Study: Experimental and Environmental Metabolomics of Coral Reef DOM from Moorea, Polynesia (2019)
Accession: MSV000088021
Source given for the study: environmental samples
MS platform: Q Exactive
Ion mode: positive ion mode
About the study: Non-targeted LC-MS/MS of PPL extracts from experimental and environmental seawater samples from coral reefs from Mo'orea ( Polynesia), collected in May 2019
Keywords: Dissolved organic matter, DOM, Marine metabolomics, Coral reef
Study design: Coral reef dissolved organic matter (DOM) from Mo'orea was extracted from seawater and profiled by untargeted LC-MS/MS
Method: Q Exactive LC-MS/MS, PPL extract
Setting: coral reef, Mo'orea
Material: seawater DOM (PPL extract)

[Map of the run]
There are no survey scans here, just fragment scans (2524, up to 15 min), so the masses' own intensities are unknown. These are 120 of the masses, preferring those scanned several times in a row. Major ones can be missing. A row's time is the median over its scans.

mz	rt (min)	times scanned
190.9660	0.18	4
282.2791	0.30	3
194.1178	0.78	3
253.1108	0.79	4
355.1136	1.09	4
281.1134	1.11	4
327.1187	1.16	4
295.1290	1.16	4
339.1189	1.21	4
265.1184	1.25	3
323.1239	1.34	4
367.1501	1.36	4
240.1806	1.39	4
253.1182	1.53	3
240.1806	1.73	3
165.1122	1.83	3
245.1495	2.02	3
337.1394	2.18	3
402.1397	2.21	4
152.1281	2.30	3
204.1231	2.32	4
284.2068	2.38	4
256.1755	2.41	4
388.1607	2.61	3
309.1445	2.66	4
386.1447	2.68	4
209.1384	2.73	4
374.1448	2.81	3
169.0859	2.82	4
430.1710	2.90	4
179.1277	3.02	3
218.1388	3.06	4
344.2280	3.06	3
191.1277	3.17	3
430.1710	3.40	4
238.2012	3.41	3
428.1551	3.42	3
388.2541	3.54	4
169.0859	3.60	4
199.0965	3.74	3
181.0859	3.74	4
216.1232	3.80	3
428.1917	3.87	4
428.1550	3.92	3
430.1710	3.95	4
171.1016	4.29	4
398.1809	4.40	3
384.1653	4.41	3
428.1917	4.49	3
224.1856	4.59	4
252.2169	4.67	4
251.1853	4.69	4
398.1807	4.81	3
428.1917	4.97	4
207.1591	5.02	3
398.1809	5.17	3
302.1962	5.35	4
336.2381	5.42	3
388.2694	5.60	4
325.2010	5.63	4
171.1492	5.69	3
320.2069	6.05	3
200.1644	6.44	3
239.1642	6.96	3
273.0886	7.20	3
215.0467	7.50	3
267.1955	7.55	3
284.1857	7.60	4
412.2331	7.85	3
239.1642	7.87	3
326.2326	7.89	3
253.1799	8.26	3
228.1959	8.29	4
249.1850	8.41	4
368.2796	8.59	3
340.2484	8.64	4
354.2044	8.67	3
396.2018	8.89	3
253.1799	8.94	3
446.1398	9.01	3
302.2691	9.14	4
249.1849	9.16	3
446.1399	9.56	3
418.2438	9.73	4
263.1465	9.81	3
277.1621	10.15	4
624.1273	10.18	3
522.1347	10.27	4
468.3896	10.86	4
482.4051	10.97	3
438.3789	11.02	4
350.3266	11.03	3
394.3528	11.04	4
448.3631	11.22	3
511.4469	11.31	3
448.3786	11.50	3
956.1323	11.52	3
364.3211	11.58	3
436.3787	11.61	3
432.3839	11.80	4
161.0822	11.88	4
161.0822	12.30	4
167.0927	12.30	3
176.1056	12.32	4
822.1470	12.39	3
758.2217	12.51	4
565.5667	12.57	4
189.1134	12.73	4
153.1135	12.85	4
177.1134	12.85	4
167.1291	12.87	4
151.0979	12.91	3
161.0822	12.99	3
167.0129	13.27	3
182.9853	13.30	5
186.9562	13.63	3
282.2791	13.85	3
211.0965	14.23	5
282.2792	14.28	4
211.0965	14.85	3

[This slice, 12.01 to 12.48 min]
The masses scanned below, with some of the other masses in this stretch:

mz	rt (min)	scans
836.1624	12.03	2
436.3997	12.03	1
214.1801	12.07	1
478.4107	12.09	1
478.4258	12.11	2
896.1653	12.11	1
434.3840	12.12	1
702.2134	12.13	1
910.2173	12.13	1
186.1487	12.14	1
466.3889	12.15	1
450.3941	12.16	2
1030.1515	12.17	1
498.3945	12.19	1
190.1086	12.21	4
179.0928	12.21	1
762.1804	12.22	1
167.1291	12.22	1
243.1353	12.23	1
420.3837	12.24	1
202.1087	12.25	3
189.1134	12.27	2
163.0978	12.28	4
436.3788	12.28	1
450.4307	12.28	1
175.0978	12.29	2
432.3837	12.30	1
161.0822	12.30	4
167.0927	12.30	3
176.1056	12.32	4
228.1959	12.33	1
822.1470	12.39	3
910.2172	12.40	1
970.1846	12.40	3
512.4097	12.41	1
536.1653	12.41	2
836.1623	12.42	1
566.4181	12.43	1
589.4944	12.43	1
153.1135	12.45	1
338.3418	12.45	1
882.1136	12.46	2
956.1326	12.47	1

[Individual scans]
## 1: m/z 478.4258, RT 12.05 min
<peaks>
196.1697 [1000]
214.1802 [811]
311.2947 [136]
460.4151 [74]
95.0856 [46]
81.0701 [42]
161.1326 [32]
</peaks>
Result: Ion formula C30H56NO3+; adduct and structure open.
Peak formulas, by exact mass:
  m/z 81.0701 C6H9+
  m/z 95.0856 C7H11+
  m/z 196.1697 C12H22NO+
  m/z 214.1802 C12H24NO2+
  m/z 311.2947 C20H39O2+ (loss of C10H17NO)
  m/z 460.4151 C30H54NO2+ (loss of H2O)

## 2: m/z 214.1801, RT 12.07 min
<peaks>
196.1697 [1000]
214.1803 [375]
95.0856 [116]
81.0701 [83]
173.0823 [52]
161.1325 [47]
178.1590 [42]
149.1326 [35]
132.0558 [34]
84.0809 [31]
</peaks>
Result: Ion formula C12H24NO2+; adduct and structure open.
Peak formulas, by exact mass:
  m/z 81.0701 C6H9+ (loss of C6H15NO2)
  m/z 95.0856 C7H11+ (loss of C5H13NO2)
  m/z 161.1325 C12H17+ (loss of 2 H2O + NH3)
  m/z 178.1590 C12H20N+ (loss of 2 H2O)
  m/z 196.1697 C12H22NO+ (loss of H2O)
  m/z 214.1803 C12H24NO2+ precursor

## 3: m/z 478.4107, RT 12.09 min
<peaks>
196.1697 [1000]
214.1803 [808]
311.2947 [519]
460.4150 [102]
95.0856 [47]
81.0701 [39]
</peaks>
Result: Ion formula C26H56NO6+; adduct and structure open. Likely class: Fatty Acyls.
Peak formulas, by exact mass:
  m/z 95.0856 C7H11+
  m/z 196.1697 C12H22NO+
  m/z 214.1803 C12H24NO2+

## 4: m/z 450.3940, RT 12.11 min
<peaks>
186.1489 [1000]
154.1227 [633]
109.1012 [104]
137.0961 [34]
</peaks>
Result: Ion formula C28H52NO3+; adduct and structure open.
Peak formulas, by exact mass:
  m/z 109.1012 C8H13+
  m/z 154.1227 C9H16NO+
  m/z 186.1489 C10H20NO2+

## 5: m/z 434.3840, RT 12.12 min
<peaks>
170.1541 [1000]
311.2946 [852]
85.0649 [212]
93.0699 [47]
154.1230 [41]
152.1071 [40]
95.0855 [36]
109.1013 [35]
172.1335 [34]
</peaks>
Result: Ion formula C24H52NO5+; adduct and structure open.
Peak formulas, by exact mass:
  m/z 85.0649 C5H9O+
  m/z 93.0699 C7H9+
  m/z 154.1230 C9H16NO+
  m/z 170.1541 C10H20NO+

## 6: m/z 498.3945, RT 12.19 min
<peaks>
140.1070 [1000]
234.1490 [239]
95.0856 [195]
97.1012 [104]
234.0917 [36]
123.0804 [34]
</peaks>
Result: Ion formula C32H52NO3+; adduct and structure open.
Peak formulas, by exact mass:
  m/z 95.0856 C7H11+
  m/z 97.1012 C7H13+
  m/z 140.1070 C8H14NO+
  m/z 234.1490 C14H20NO2+

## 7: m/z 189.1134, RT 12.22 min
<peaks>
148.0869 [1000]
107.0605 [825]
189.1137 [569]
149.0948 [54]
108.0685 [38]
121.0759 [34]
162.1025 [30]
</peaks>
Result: Ion formula C10H13N4+; adduct and structure open.
Peak formulas, by exact mass:
  m/z 107.0605 C6H7N2+ (loss of C4H6N2)
  m/z 148.0869 C8H10N3+ (loss of C2H3N)
  m/z 189.1137 C10H13N4+ precursor

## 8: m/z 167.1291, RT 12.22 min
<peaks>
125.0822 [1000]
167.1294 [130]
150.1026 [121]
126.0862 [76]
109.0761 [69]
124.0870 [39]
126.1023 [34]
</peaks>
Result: C8H15N4+; most likely C8H14N4 as [M+H]+. No structure assigned.
Peak formulas, by exact mass:
  m/z 109.0761 C6H9N2+ (loss of C2H6N2)
  m/z 125.0822 C5H9N4+ (loss of C3H6)
  m/z 150.1026 C8H12N3+ (loss of NH3)
  m/z 167.1294 C8H15N4+ precursor

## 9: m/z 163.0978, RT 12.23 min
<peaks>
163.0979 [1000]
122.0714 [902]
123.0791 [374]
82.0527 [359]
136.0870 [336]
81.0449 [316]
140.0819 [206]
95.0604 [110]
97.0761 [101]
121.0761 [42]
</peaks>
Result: Ion formula C8H11N4+; adduct and structure open.
Peak formulas, by exact mass:
  m/z 81.0449 C4H5N2+ (loss of C4H6N2)
  m/z 95.0604 C5H7N2+ (loss of C3H4N2)
  m/z 97.0761 C5H9N2+ (loss of C3H2N2)
  m/z 121.0761 C7H9N2+ (loss of CH2N2)
  m/z 122.0714 C6H8N3+ (loss of C2H3N)
  m/z 123.0791 C6H9N3+•
  m/z 136.0870 C7H10N3+ (loss of HCN)
  m/z 163.0979 C8H11N4+ precursor

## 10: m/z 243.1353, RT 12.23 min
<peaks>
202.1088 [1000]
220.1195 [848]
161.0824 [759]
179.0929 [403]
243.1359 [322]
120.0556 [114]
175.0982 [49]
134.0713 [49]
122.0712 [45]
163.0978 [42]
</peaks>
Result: Ion formula C12H15N6+; adduct and structure open. This ion alone may not settle the call.
Peak formulas, by exact mass:
  m/z 120.0556 C6H6N3+ (loss of C6H9N3)
  m/z 122.0712 C6H8N3+ (loss of C6H7N3)
  m/z 134.0713 C7H8N3+ (loss of C5H7N3)
  m/z 161.0824 C8H9N4+ (loss of C4H6N2)
  m/z 163.0978 C8H11N4+ (loss of C4H4N2)
  m/z 175.0982 C9H11N4+ (loss of C3H4N2)
  m/z 202.1088 C10H12N5+ (loss of C2H3N)
  m/z 243.1359 C12H15N6+ precursor

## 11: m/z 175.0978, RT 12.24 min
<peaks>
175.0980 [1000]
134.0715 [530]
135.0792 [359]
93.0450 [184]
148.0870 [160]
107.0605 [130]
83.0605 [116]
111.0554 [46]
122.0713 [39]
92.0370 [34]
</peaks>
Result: Ion formula C9H11N4+; adduct and structure open.
Peak formulas, by exact mass:
  m/z 83.0605 C4H7N2+ (loss of C5H4N2)
  m/z 93.0450 C5H5N2+ (loss of C4H6N2)
  m/z 107.0605 C6H7N2+ (loss of C3H4N2)
  m/z 122.0713 C6H8N3+ (loss of C3H3N)
  m/z 134.0715 C7H8N3+ (loss of C2H3N)
  m/z 135.0792 C7H9N3+•
  m/z 148.0870 C8H10N3+ (loss of HCN)
  m/z 175.0980 C9H11N4+ precursor

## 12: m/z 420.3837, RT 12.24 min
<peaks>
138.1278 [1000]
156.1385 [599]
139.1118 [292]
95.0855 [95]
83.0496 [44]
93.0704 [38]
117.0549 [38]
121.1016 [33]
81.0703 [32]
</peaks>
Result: Ion formula C27H50NO2+; adduct and structure open.
Peak formulas, by exact mass:
  m/z 83.0496 C5H7O+
  m/z 95.0855 C7H11+
  m/z 138.1278 C9H16N+
  m/z 139.1118 C9H15O+
  m/z 156.1385 C9H18NO+

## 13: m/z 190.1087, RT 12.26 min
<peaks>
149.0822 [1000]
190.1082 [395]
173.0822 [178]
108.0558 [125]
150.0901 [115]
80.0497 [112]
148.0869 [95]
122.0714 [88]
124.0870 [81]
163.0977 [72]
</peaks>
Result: Ion formula C9H12N5+; adduct and structure open.
Peak formulas, by exact mass:
  m/z 80.0497 C5H6N+ (loss of C4H6N4)
  m/z 108.0558 C5H6N3+ (loss of C4H6N2)
  m/z 122.0714 C6H8N3+ (loss of C3H4N2)
  m/z 124.0870 C6H10N3+ (loss of C3H2N2)
  m/z 148.0869 C8H10N3+ (loss of CH2N2)
  m/z 149.0822 C7H9N4+ (loss of C2H3N)
  m/z 150.0901 C7H10N4+•
  m/z 163.0977 C8H11N4+ (loss of HCN)
  m/z 173.0822 C9H9N4+ (loss of NH3)
  m/z 190.1082 C9H12N5+ precursor

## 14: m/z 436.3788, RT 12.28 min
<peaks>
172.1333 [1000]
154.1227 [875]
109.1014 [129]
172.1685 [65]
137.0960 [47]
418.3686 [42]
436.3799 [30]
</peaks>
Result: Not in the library, but it fragments like FA 18:1 amide of gamma-aminobutyric acid offset by +68.0626 = +C5H8. So [M+H]+ of C27H49NO3. Treat the relationship as a lead only.
Peak formulas, by exact mass:
  m/z 109.1014 C8H13+
  m/z 154.1227 C9H16NO+
  m/z 172.1333 C9H18NO2+
  m/z 436.3799 C27H50NO3+ precursor

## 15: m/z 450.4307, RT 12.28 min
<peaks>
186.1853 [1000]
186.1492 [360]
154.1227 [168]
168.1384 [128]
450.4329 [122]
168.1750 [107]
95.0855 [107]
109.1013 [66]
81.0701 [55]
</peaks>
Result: Ion formula C29H56NO2+; adduct and structure open.
Peak formulas, by exact mass:
  m/z 81.0701 C6H9+
  m/z 95.0855 C7H11+
  m/z 109.1013 C8H13+
  m/z 154.1227 C9H16NO+
  m/z 168.1384 C10H18NO+
  m/z 168.1750 C11H22N+
  m/z 186.1492 C10H20NO2+
  m/z 186.1853 C11H24NO+
  m/z 450.4329 C29H56NO2+ precursor

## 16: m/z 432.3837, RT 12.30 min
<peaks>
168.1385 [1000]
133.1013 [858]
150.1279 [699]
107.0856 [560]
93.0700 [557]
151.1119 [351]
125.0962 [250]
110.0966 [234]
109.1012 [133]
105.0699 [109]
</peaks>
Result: Ion formula C28H50NO2+; adduct and structure open.
Peak formulas, by exact mass:
  m/z 93.0700 C7H9+
  m/z 105.0699 C8H9+
  m/z 107.0856 C8H11+
  m/z 109.1012 C8H13+
  m/z 110.0966 C7H12N+
  m/z 125.0962 C8H13O+
  m/z 133.1013 C10H13+
  m/z 150.1279 C10H16N+
  m/z 151.1119 C10H15O+
  m/z 168.1385 C10H18NO+

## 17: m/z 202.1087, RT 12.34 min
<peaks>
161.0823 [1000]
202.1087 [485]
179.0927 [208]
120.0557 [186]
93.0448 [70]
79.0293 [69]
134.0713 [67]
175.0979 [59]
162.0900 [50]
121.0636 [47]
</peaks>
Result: Ion formula C10H12N5+; adduct and structure open.
Peak formulas, by exact mass:
  m/z 79.0293 C4H3N2+ (loss of C6H9N3)
  m/z 93.0448 C5H5N2+ (loss of C5H7N3)
  m/z 120.0557 C6H6N3+ (loss of C4H6N2)
  m/z 134.0713 C7H8N3+ (loss of C3H4N2)
  m/z 161.0823 C8H9N4+ (loss of C2H3N)
  m/z 175.0979 C9H11N4+ (loss of HCN)
  m/z 202.1087 C10H12N5+ precursor

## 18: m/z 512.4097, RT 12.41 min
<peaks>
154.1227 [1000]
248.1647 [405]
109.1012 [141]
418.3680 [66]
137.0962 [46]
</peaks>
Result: Ion formula C33H54NO3+; adduct and structure open.
Peak formulas, by exact mass:
  m/z 109.1012 C8H13+
  m/z 137.0962 C9H13O+
  m/z 154.1227 C9H16NO+
  m/z 248.1647 C15H22NO2+
  m/z 418.3680 C27H48NO2+ (loss of C6H6O)

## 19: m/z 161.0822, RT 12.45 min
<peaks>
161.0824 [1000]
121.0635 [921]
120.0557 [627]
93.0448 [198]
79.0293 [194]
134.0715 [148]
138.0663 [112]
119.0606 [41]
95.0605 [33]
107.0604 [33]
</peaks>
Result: Ion formula C8H9N4+; adduct and structure open.
Peak formulas, by exact mass:
  m/z 79.0293 C4H3N2+ (loss of C4H6N2)
  m/z 93.0448 C5H5N2+ (loss of C3H4N2)
  m/z 119.0606 C7H7N2+ (loss of CH2N2)
  m/z 120.0557 C6H6N3+ (loss of C2H3N)
  m/z 121.0635 C6H7N3+•
  m/z 134.0715 C7H8N3+ (loss of HCN)
  m/z 161.0824 C8H9N4+ precursor

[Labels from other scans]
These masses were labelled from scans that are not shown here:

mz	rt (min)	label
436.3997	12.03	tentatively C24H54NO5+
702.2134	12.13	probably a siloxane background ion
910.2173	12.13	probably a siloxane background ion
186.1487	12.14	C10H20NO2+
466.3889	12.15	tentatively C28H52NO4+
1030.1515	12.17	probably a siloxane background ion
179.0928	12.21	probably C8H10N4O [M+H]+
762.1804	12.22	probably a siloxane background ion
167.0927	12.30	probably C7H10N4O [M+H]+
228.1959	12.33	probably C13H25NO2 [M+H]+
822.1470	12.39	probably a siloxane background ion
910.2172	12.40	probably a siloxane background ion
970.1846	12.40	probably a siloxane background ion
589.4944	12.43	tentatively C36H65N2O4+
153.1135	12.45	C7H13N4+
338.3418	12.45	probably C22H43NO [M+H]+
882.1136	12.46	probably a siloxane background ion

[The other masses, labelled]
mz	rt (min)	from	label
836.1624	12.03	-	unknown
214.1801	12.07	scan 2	C12H24NO2+
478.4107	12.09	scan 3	C26H56NO6+
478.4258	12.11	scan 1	C30H56NO3+
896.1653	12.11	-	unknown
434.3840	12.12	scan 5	C24H52NO5+
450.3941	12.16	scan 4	C28H52NO3+
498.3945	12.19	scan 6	C32H52NO3+
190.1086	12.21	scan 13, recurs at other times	C9H12N5+ (perhaps background, or a peak's tail)
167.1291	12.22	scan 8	probably C8H14N4 [M+H]+
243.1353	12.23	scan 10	probably C12H15N6+
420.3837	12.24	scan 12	C27H50NO2+
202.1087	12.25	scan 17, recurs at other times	C10H12N5+ (perhaps background, or a peak's tail)
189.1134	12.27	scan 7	C10H13N4+
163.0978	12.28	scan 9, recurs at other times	C8H11N4+ (perhaps background, or a peak's tail)
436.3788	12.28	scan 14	probably C27H49NO3 [M+H]+
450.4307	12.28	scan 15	C29H56NO2+
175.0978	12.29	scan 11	C9H11N4+
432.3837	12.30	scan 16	C28H50NO2+
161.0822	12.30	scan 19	C8H9N4+
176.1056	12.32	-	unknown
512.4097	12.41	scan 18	C33H54NO3+
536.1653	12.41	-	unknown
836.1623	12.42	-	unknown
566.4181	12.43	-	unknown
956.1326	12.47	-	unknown